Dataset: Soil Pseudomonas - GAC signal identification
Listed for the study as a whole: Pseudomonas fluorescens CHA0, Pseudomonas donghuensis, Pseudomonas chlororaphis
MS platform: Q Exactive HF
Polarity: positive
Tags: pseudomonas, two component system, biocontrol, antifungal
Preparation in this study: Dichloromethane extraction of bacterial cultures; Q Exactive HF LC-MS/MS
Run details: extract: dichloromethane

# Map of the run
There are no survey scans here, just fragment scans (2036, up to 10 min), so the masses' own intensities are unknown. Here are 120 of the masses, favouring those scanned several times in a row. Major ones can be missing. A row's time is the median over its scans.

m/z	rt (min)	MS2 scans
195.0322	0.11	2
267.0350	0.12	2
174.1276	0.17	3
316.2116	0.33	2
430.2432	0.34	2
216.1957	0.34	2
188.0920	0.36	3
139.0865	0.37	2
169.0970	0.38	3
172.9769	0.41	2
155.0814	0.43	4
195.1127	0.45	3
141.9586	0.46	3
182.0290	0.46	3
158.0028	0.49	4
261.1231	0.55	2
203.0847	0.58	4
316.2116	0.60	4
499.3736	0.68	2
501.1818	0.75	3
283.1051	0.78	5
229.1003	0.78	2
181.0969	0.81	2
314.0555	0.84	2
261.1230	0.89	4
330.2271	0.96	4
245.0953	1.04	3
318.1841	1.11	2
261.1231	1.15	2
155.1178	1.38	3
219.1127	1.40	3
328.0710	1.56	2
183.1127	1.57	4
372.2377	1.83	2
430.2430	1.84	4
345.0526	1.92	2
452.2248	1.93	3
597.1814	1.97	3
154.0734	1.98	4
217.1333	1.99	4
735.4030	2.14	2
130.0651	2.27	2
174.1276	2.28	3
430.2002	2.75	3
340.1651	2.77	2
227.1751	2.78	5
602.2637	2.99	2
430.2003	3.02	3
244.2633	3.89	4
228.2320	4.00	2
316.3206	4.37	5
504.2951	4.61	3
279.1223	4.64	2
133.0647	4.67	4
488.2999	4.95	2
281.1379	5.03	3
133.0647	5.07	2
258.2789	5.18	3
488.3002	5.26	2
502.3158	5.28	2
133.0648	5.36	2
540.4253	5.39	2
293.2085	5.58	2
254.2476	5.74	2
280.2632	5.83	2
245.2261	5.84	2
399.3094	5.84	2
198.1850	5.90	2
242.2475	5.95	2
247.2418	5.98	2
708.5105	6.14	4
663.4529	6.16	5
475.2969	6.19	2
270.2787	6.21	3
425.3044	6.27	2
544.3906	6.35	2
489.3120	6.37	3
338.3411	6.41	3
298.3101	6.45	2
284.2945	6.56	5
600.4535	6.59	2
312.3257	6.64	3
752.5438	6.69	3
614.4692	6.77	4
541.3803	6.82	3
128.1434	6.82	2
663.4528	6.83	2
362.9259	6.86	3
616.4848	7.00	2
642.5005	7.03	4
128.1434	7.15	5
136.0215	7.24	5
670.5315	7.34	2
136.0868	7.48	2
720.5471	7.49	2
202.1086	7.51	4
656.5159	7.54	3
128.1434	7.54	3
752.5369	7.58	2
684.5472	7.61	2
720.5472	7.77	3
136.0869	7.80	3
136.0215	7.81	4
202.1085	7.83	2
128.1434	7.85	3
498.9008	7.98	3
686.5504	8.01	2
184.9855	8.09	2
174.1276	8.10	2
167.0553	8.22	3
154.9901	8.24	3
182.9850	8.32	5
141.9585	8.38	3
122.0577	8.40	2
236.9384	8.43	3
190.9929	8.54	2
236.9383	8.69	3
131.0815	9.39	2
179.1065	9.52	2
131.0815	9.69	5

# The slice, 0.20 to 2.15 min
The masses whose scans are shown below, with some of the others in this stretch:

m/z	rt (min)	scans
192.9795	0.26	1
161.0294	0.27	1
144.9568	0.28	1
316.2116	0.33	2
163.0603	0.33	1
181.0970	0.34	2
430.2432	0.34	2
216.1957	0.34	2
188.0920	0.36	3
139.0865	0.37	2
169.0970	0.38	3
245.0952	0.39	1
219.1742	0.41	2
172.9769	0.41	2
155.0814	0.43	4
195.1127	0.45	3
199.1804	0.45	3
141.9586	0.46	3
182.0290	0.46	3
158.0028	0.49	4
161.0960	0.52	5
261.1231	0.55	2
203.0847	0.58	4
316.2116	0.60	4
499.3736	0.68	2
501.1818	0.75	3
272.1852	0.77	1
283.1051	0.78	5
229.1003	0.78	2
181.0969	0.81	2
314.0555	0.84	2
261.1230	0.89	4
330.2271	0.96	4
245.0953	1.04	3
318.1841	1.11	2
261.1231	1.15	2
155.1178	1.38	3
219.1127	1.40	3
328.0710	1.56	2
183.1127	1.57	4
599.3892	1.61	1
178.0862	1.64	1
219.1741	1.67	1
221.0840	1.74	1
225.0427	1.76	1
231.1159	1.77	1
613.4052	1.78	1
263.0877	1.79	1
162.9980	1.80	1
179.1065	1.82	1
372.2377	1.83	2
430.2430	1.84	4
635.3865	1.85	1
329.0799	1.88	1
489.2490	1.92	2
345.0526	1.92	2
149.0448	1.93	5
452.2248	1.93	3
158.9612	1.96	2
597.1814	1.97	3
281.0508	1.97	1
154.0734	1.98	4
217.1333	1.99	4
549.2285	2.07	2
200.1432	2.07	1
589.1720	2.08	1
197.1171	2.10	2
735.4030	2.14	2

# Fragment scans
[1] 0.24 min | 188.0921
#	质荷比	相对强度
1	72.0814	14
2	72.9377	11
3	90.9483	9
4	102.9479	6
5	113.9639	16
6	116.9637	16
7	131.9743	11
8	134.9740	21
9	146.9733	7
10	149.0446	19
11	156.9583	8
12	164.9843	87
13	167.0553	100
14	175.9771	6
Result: Likely siloxane background ion. This scan alone may not settle the call. Estimated probability 0.93.

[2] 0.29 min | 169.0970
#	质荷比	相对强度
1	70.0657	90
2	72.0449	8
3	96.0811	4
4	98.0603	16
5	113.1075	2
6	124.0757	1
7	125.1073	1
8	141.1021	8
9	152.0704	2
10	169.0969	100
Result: [M+H]+ of C8H12N2O2, probably Cyclo(-Ala-Pro), CC1N=C(O)C2CCCN2C1=O. Estimated probability 0.71.
Fragment ions: 169.0969 = C8H13N2O2+ precursor; 141.1021 = C7H13N2O+ (CO lost); 98.0603 = C5H8NO+ (C3H5NO lost); 72.0449 = C3H6NO+ (C5H7NO lost); 70.0657 = C4H8N+ pyrrolinium (proline/pyrrolidine immonium)
Candidates for C8H12N2O2 [M+H]+, with the chance of each: Cyclo(-Ala-Pro), CC1N=C(O)C2CCCN2C1=O (0.71); not listed (0.29)

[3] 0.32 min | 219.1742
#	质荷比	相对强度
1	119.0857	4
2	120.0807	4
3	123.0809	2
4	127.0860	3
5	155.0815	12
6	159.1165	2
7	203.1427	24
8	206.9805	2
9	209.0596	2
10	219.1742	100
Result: Small ions: 123.0809 C8H11O+, 119.0857 C9H11+.

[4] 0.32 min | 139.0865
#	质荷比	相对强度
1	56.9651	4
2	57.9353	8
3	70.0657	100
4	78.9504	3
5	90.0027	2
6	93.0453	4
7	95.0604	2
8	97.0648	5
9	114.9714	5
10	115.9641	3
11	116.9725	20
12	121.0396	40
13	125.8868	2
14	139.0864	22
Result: Ion formula C7H11N2O+; adduct and structure open. Estimated probability 0.97.
Fragment ions: 139.0864 = C7H11N2O+ precursor; 97.0648 = C6H9O+ (CH2N2 lost); 93.0453 = C5H5N2+ (C2H6O lost); 70.0657 = C4H8N+ (C3H3NO lost)

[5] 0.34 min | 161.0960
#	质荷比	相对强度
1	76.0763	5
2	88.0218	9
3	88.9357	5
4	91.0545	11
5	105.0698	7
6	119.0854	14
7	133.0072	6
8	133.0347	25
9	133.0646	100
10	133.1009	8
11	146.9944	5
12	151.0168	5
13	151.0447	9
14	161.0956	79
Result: Ion formula C11H13O+; adduct and structure open. Estimated probability 0.99.
Fragment ions: 161.0956 = C11H13O+ precursor; 133.1009 = C10H13+ (CO lost); 133.0646 = C9H9O+ (C2H4 lost); 119.0854 = C9H11+ (C2H2O lost); 105.0698 = C8H9+ (C3H4O lost); 91.0545 = C7H7+ (C4H6O lost)
Candidates, with the chance of each: Ethyl 3-phenylpropionate, CCOC(=O)CCc1ccccc1 as [M+H-H2O]+ (0.32); 3-(4-ethylphenyl)propanoic Acid, CCc1ccc(CCC(=O)O)cc1 as [M+H-H2O]+ (0.04); 1-(4-ethylphenyl)prop-2-en-1-one, C=CC(=O)c1ccc(CC)cc1 as [M+H]+ (0.04); not listed (0.60)

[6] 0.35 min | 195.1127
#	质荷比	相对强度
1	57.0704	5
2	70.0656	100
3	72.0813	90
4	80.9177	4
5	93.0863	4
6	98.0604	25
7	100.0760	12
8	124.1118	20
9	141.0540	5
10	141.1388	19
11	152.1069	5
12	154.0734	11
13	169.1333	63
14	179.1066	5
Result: Ion formula C10H15N2O2+; adduct and structure open. Estimated probability 0.94.
Fragment ions: 154.0734 = C7H10N2O2+•; 152.1069 = C9H14NO+ (HNCO lost); 124.1118 = C8H14N+ (C2HNO2 lost); 100.0760 = C5H10NO+ (C5H5NO lost); 98.0604 = C5H8NO+ (C5H7NO lost); 72.0813 = C4H10N+; 70.0656 = C4H8N+; 57.0704 = C4H9+
Candidates for C10H14N2O2 [M+H]+, with the chance of each: O=C1C2CCCN2C(=O)C2CCCN12 (0.35); C=CCC1NC(=O)C2CCCN2C1=O (0.07); 3,6-bis(prop-2-enyl)piperazine-2,5-dione, C=CCC1NC(=O)C(CC=C)NC1=O (0.05); not listed (0.53)

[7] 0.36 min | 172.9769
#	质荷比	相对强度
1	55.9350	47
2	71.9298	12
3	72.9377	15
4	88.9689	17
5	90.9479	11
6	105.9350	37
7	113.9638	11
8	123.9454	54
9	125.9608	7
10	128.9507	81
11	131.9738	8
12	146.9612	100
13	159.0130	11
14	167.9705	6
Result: Likely inorganic or metal-containing ion. Estimated probability 0.80.

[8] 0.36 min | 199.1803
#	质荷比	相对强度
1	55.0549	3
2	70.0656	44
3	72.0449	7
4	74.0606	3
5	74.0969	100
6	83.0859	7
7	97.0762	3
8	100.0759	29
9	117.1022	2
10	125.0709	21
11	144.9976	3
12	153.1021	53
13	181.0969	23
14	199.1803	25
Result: C11H23N2O+; most likely C11H22N2O as [M+H]+. No structure assigned. Estimated probability 0.96. Likely class: Organic carbonic acids and derivatives.
Fragment ions: 199.1803 = C11H23N2O+ precursor; 100.0759 = C5H10NO+ (C6H13N lost); 83.0859 = C6H11+; 74.0969 = C4H12N+; 72.0449 = C3H6NO+; 70.0656 = C4H8N+
Candidates for C11H22N2O [M+H]+, with the chance of each: 3-cyclohexyl-1,1-diethylurea, CCN(CC)C(=O)NC1CCCCC1 (0.46); not listed (0.54)

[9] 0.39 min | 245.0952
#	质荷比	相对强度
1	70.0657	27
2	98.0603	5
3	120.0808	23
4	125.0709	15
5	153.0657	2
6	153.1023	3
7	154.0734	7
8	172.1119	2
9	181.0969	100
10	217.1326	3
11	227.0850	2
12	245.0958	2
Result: C10H17N2O3S+; most likely C10H16N2O3S as [M+H]+. No structure assigned. Estimated probability 1.00. Likely class: Carboxylic acids and derivatives.
Fragment ions: 245.0958 = C10H17N2O3S+ precursor; 181.0969 = C9H13N2O2+ (CH4OS lost); 125.0709 = C6H9N2O+; 120.0808 = C8H10N+; 98.0603 = C5H8NO+; 70.0657 = C4H8N+
Candidates for C10H16N2O3S [M+H]+, with the chance of each: Cyclo(L-Pro-OMet), C[S+]([O-])CCC1NC(=O)C2CCCN2C1=O (0.45); not listed (0.55)

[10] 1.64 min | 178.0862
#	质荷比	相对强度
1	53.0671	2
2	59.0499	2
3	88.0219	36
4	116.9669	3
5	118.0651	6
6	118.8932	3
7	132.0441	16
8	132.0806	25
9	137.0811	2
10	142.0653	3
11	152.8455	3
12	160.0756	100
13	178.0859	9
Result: C10H12NO2+; most likely C10H11NO2 as [M+H]+. No structure assigned. Estimated probability 0.87.
Fragment ions: 178.0859 = C10H12NO2+ precursor; 160.0756 = C10H10NO+ (H2O lost); 132.0806 = C9H10N+ (CH2O2 lost); 132.0441 = C8H6NO+ (C2H6O lost); 118.0651 = C8H8N+ (C2H4O2 lost)
Candidates for C10H11NO2 [M+H]+, with the chance of each: 3-(2-hydroxyethyl)-1,3-dihydroindol-2-one, O=C1Nc2ccccc2C1CCO (0.09); 3-hydroxy-1,3,4,5-tetrahydro-1-benzazepin-2-one, O=C1Nc2ccccc2CCC1O (0.08); 3a-Hydroxyfuroindoline, OC12CCOC1Nc1ccccc12 (0.04); CC1c2ccccc2NC(=O)C1O (in silico) (0.03); not listed (0.76)

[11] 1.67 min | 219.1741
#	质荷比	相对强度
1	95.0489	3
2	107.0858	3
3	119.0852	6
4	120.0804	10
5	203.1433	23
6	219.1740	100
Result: Small ions: 107.0858 C8H11+, 95.0489 C6H7O+.

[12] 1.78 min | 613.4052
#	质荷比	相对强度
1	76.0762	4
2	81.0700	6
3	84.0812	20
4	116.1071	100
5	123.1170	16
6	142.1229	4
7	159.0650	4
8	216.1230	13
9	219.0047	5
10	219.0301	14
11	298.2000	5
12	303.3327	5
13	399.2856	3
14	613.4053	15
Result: C32H57N2O9+; most likely C32H56N2O9 as [M+H]+. No structure assigned. Estimated probability 0.75.
Fragment ions: 613.4053 = C32H57N2O9+ precursor; 219.0301 = C11H7O5+; 216.1230 = C10H18NO4+; 159.0650 = C7H11O4+; 123.1170 = C9H15+; 116.1071 = C6H14NO+; 84.0812 = C5H10N+; 81.0700 = C6H9+

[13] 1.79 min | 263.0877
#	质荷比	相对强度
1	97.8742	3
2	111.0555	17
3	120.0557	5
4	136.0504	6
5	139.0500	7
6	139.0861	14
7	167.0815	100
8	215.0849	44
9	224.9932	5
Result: Tentatively 3,6-bis(2-methylsulfanylethyl)piperazine-2,5-dione, CSCCC1NC(=O)C(CCSC)NC1=O or a related isomer (C10H18N2O2S2, [M+H]+). Estimated probability 0.68.
Fragment ions: 215.0849 = C9H15N2O2S+ (CH4S lost); 167.0815 = C8H11N2O2+; 139.0861 = C7H11N2O+; 139.0500 = C6H7N2O2+; 111.0555 = C5H7N2O+

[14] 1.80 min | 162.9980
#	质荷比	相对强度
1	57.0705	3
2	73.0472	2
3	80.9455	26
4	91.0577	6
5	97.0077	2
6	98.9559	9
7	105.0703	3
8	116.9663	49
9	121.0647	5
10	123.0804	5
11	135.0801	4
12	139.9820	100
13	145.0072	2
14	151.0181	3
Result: Likely inorganic or metal-containing ion. Estimated probability 0.80.

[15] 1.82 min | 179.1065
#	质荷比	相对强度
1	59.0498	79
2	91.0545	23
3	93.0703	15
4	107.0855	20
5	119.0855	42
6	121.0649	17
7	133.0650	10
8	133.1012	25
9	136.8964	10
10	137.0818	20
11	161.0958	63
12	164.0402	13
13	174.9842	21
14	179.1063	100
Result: C11H15O2+; most likely C11H14O2 as [M+H]+. No structure assigned. Estimated probability 0.90.
Fragment ions: 179.1063 = C11H15O2+ precursor; 161.0958 = C11H13O+ (H2O lost); 133.1012 = C10H13+ (CH2O2 lost); 133.0650 = C9H9O+ (C2H6O lost); 121.0649 = C8H9O+ (C3H6O lost); 119.0855 = C9H11+ (C2H4O2 lost); 107.0855 = C8H11+ (C3H4O2 lost); 93.0703 = C7H9+ (C4H6O2 lost); 91.0545 = C7H7+ (C4H8O2 lost); 59.0498 = C3H7O+
Candidates for C11H14O2 [M+H]+, with the chance of each: 1-[4-(2-hydroxypropan-2-yl)phenyl]ethanone, CC(=O)c1ccc(C(C)(C)O)cc1 (0.10); 1-[3-(2-hydroxypropan-2-yl)phenyl]ethanone, CC(=O)c1cccc(C(C)(C)O)c1 (0.03); not listed (0.87)

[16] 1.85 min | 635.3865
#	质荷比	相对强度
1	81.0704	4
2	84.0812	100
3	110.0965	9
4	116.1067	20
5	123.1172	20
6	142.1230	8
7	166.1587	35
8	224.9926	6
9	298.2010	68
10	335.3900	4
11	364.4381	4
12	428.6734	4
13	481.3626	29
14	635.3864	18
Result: Elutes with scan 12, and the two masses fit one molecule, C32H56N2O9, as [M+H]+ there and [M+Na]+ here. That would make the ion C32H56N2NaO9+.
Fragment ions: 635.3864 = C32H56N2NaO9+ precursor; 481.3626 = C25H50N2NaO5+; 298.2010 = C16H28NO4+; 166.1587 = C11H20N+; 142.1230 = C8H16NO+; 123.1172 = C9H15+; 116.1067 = C6H14NO+; 110.0965 = C7H12N+; 84.0812 = C5H10N+; 81.0704 = C6H9+

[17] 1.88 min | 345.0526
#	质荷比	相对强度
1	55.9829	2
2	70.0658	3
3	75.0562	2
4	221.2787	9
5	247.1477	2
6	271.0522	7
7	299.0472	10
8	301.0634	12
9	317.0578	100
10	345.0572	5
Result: Mass differences fit CO to 317.0578, CO2 to 301.0634, CH2O2 to 299.0472. Tentative formulas, best first: C18H14ClO5+, score 0.28.

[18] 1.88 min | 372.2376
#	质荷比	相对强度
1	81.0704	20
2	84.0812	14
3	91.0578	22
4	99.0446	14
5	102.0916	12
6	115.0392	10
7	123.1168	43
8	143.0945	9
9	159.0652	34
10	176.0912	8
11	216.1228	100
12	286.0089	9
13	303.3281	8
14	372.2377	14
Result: Tentative formulas, best first: C19H34NO6+, score 0.75. If C19H34NO6+: fragment formulas: 216.1228 C10H18NO4+, 176.0912 C7H14NO4+, 159.0652 C7H11O4+, 123.1168 C9H15+, 115.0392 C5H7O3+, 99.0446 C5H7O2+, 81.0704 C6H9+.

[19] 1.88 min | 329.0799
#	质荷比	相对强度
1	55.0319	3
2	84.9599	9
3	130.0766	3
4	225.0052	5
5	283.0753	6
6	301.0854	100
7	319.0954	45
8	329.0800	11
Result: Tentative composition C21H13O4+. Estimated probability 0.63.
Fragment ions: 329.0800 = C21H13O4+ precursor; 301.0854 = C20H13O3+ (CO lost); 283.0753 = C20H11O2+ (CH2O2 lost)

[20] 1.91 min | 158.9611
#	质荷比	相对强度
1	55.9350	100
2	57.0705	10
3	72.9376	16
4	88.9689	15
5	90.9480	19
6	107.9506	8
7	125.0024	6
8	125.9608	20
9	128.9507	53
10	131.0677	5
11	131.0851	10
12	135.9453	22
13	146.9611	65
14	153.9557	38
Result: Likely inorganic or metal-containing ion. Estimated probability 0.80.

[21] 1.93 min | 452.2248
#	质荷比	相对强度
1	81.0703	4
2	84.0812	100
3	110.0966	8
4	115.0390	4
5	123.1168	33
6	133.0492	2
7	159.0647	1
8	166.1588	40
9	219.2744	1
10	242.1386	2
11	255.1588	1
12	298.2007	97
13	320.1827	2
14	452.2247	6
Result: Tentatively COC(=O)CCC(=O)OCCN1C(C)(C)CC(OC(=O)CCC(=O)OC)CC1(C)C or a related isomer (C21H35NO8, [M+Na]+). Estimated probability 0.51.
Fragment ions: 452.2247 = C21H35NNaO8+ precursor; 166.1588 = C11H20N+; 123.1168 = C9H15+; 115.0390 = C5H7O3+; 110.0966 = C7H12N+; 84.0812 = C5H10N+; 81.0703 = C6H9+
Candidates for C21H35NO8 [M+Na]+, with the chance of each: COC(=O)CCC(=O)OCCN1C(C)(C)CC(OC(=O)CCC(=O)OC)CC1(C)C (0.38); not listed (0.62)

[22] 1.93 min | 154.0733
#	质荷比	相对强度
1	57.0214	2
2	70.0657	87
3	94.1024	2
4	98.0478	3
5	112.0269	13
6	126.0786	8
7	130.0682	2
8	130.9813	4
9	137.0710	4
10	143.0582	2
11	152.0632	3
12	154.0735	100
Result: Mass differences fit C3H6 to 112.0269.

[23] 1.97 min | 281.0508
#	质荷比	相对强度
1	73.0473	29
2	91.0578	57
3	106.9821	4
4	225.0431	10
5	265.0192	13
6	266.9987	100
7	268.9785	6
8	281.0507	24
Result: Likely siloxane background ion. Estimated probability 0.95.

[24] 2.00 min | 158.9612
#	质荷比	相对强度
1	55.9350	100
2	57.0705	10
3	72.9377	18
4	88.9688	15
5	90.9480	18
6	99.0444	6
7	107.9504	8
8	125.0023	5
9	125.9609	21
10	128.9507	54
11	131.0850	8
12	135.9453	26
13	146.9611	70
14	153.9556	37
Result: Likely inorganic or metal-containing ion. Estimated probability 0.80.

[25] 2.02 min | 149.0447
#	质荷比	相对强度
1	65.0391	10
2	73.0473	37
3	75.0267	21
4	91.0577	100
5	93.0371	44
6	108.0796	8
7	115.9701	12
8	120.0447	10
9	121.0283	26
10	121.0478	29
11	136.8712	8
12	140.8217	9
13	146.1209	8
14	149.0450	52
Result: Unknown.

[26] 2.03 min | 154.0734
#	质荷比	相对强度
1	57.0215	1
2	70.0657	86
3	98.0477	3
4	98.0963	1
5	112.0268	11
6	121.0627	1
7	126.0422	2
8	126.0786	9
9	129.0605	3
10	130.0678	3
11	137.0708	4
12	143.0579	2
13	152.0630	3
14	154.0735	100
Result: Mass differences fit CO to 126.0786, C3H6 to 112.0268.

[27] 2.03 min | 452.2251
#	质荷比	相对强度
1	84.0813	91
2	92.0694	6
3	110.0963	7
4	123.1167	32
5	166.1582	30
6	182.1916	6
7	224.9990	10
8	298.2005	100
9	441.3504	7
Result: Tentative composition C21H35NNaO8+.

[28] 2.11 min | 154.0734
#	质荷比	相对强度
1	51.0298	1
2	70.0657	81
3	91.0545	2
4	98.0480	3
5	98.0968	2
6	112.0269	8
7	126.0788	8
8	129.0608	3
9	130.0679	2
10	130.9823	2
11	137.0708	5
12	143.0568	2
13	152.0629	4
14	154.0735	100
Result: Mass differences fit C3H6 to 112.0269. Small ions: 137.0708 C7H9N2O+.

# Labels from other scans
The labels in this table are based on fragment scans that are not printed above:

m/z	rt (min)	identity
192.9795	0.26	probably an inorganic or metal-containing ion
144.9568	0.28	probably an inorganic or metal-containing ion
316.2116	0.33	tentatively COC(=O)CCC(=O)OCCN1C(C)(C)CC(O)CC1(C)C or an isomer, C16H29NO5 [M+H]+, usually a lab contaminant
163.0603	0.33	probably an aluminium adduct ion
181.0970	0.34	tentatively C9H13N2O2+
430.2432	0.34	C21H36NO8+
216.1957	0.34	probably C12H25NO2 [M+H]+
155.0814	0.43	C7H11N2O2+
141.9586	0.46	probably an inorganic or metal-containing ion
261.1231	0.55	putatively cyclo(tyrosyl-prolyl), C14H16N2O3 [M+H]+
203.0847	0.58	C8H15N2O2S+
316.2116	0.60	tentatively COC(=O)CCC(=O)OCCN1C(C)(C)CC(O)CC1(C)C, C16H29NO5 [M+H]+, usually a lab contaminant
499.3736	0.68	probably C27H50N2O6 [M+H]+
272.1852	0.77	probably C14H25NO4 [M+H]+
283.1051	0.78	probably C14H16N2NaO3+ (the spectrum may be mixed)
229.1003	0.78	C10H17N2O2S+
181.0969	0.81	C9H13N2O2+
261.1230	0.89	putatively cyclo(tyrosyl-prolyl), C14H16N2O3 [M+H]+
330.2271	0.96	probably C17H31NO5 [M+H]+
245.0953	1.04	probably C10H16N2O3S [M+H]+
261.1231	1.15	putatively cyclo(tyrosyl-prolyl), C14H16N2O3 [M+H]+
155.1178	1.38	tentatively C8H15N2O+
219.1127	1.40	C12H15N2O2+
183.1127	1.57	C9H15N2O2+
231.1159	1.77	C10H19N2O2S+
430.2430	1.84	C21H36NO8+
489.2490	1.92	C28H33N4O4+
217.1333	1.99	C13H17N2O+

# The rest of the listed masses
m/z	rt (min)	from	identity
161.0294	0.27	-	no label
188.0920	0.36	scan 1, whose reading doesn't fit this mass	no label
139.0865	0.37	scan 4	C7H11N2O+
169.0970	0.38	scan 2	likely Cyclo(-Ala-Pro), C8H12N2O2 [M+H]+
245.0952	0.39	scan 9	probably C10H16N2O3S [M+H]+
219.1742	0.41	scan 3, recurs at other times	no label (perhaps background, or a peak's tail)
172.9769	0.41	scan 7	probably an inorganic or metal-containing ion
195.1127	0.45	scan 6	C10H15N2O2+
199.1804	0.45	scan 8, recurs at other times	probably C11H22N2O [M+H]+ (perhaps background, or a peak's tail)
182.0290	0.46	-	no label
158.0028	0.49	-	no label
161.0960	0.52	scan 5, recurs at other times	C11H13O+ (perhaps background, or a peak's tail)
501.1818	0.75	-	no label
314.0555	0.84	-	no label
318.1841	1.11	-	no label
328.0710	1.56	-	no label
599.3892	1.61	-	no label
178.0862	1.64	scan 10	probably C10H11NO2 [M+H]+
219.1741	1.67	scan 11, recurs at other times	no label (perhaps background, or a peak's tail)
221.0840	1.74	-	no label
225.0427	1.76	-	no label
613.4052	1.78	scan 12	probably C32H56N2O9 [M+H]+
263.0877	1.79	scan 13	tentatively 3,6-bis(2-methylsulfanylethyl)piperazine-2,5-dione or an isomer, C10H18N2O2S2 [M+H]+
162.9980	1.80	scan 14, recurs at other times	probably an inorganic or metal-containing ion (perhaps background, or a peak's tail)
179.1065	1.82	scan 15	probably C11H14O2 [M+H]+
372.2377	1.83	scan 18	no label
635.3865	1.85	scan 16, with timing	probably [M+Na]+ of the molecule that gives 613.4052 (C32H56N2O9)
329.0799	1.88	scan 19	tentatively C21H13O4+
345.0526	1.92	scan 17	no label
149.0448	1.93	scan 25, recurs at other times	no label (perhaps background, or a peak's tail)
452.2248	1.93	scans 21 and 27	tentatively COC(=O)CCC(=O)OCCN1C(C)(C)CC(OC(=O)CCC(=O)OC)CC1(C)C or an isomer, C21H35NO8 [M+Na]+, usually a lab contaminant
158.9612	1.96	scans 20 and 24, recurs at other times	probably an inorganic or metal-containing ion (perhaps background, or a peak's tail)
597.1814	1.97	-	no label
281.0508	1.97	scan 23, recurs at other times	probably a siloxane background ion (perhaps background, or a peak's tail)
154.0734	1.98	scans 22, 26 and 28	no label
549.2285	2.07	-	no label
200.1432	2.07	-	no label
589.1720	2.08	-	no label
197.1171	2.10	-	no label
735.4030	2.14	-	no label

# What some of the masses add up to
- At 1.78 min, 2 masses probably come from one molecule, C32H56N2O9: 613.4052 [M+H]+ and 635.3865 [M+Na]+.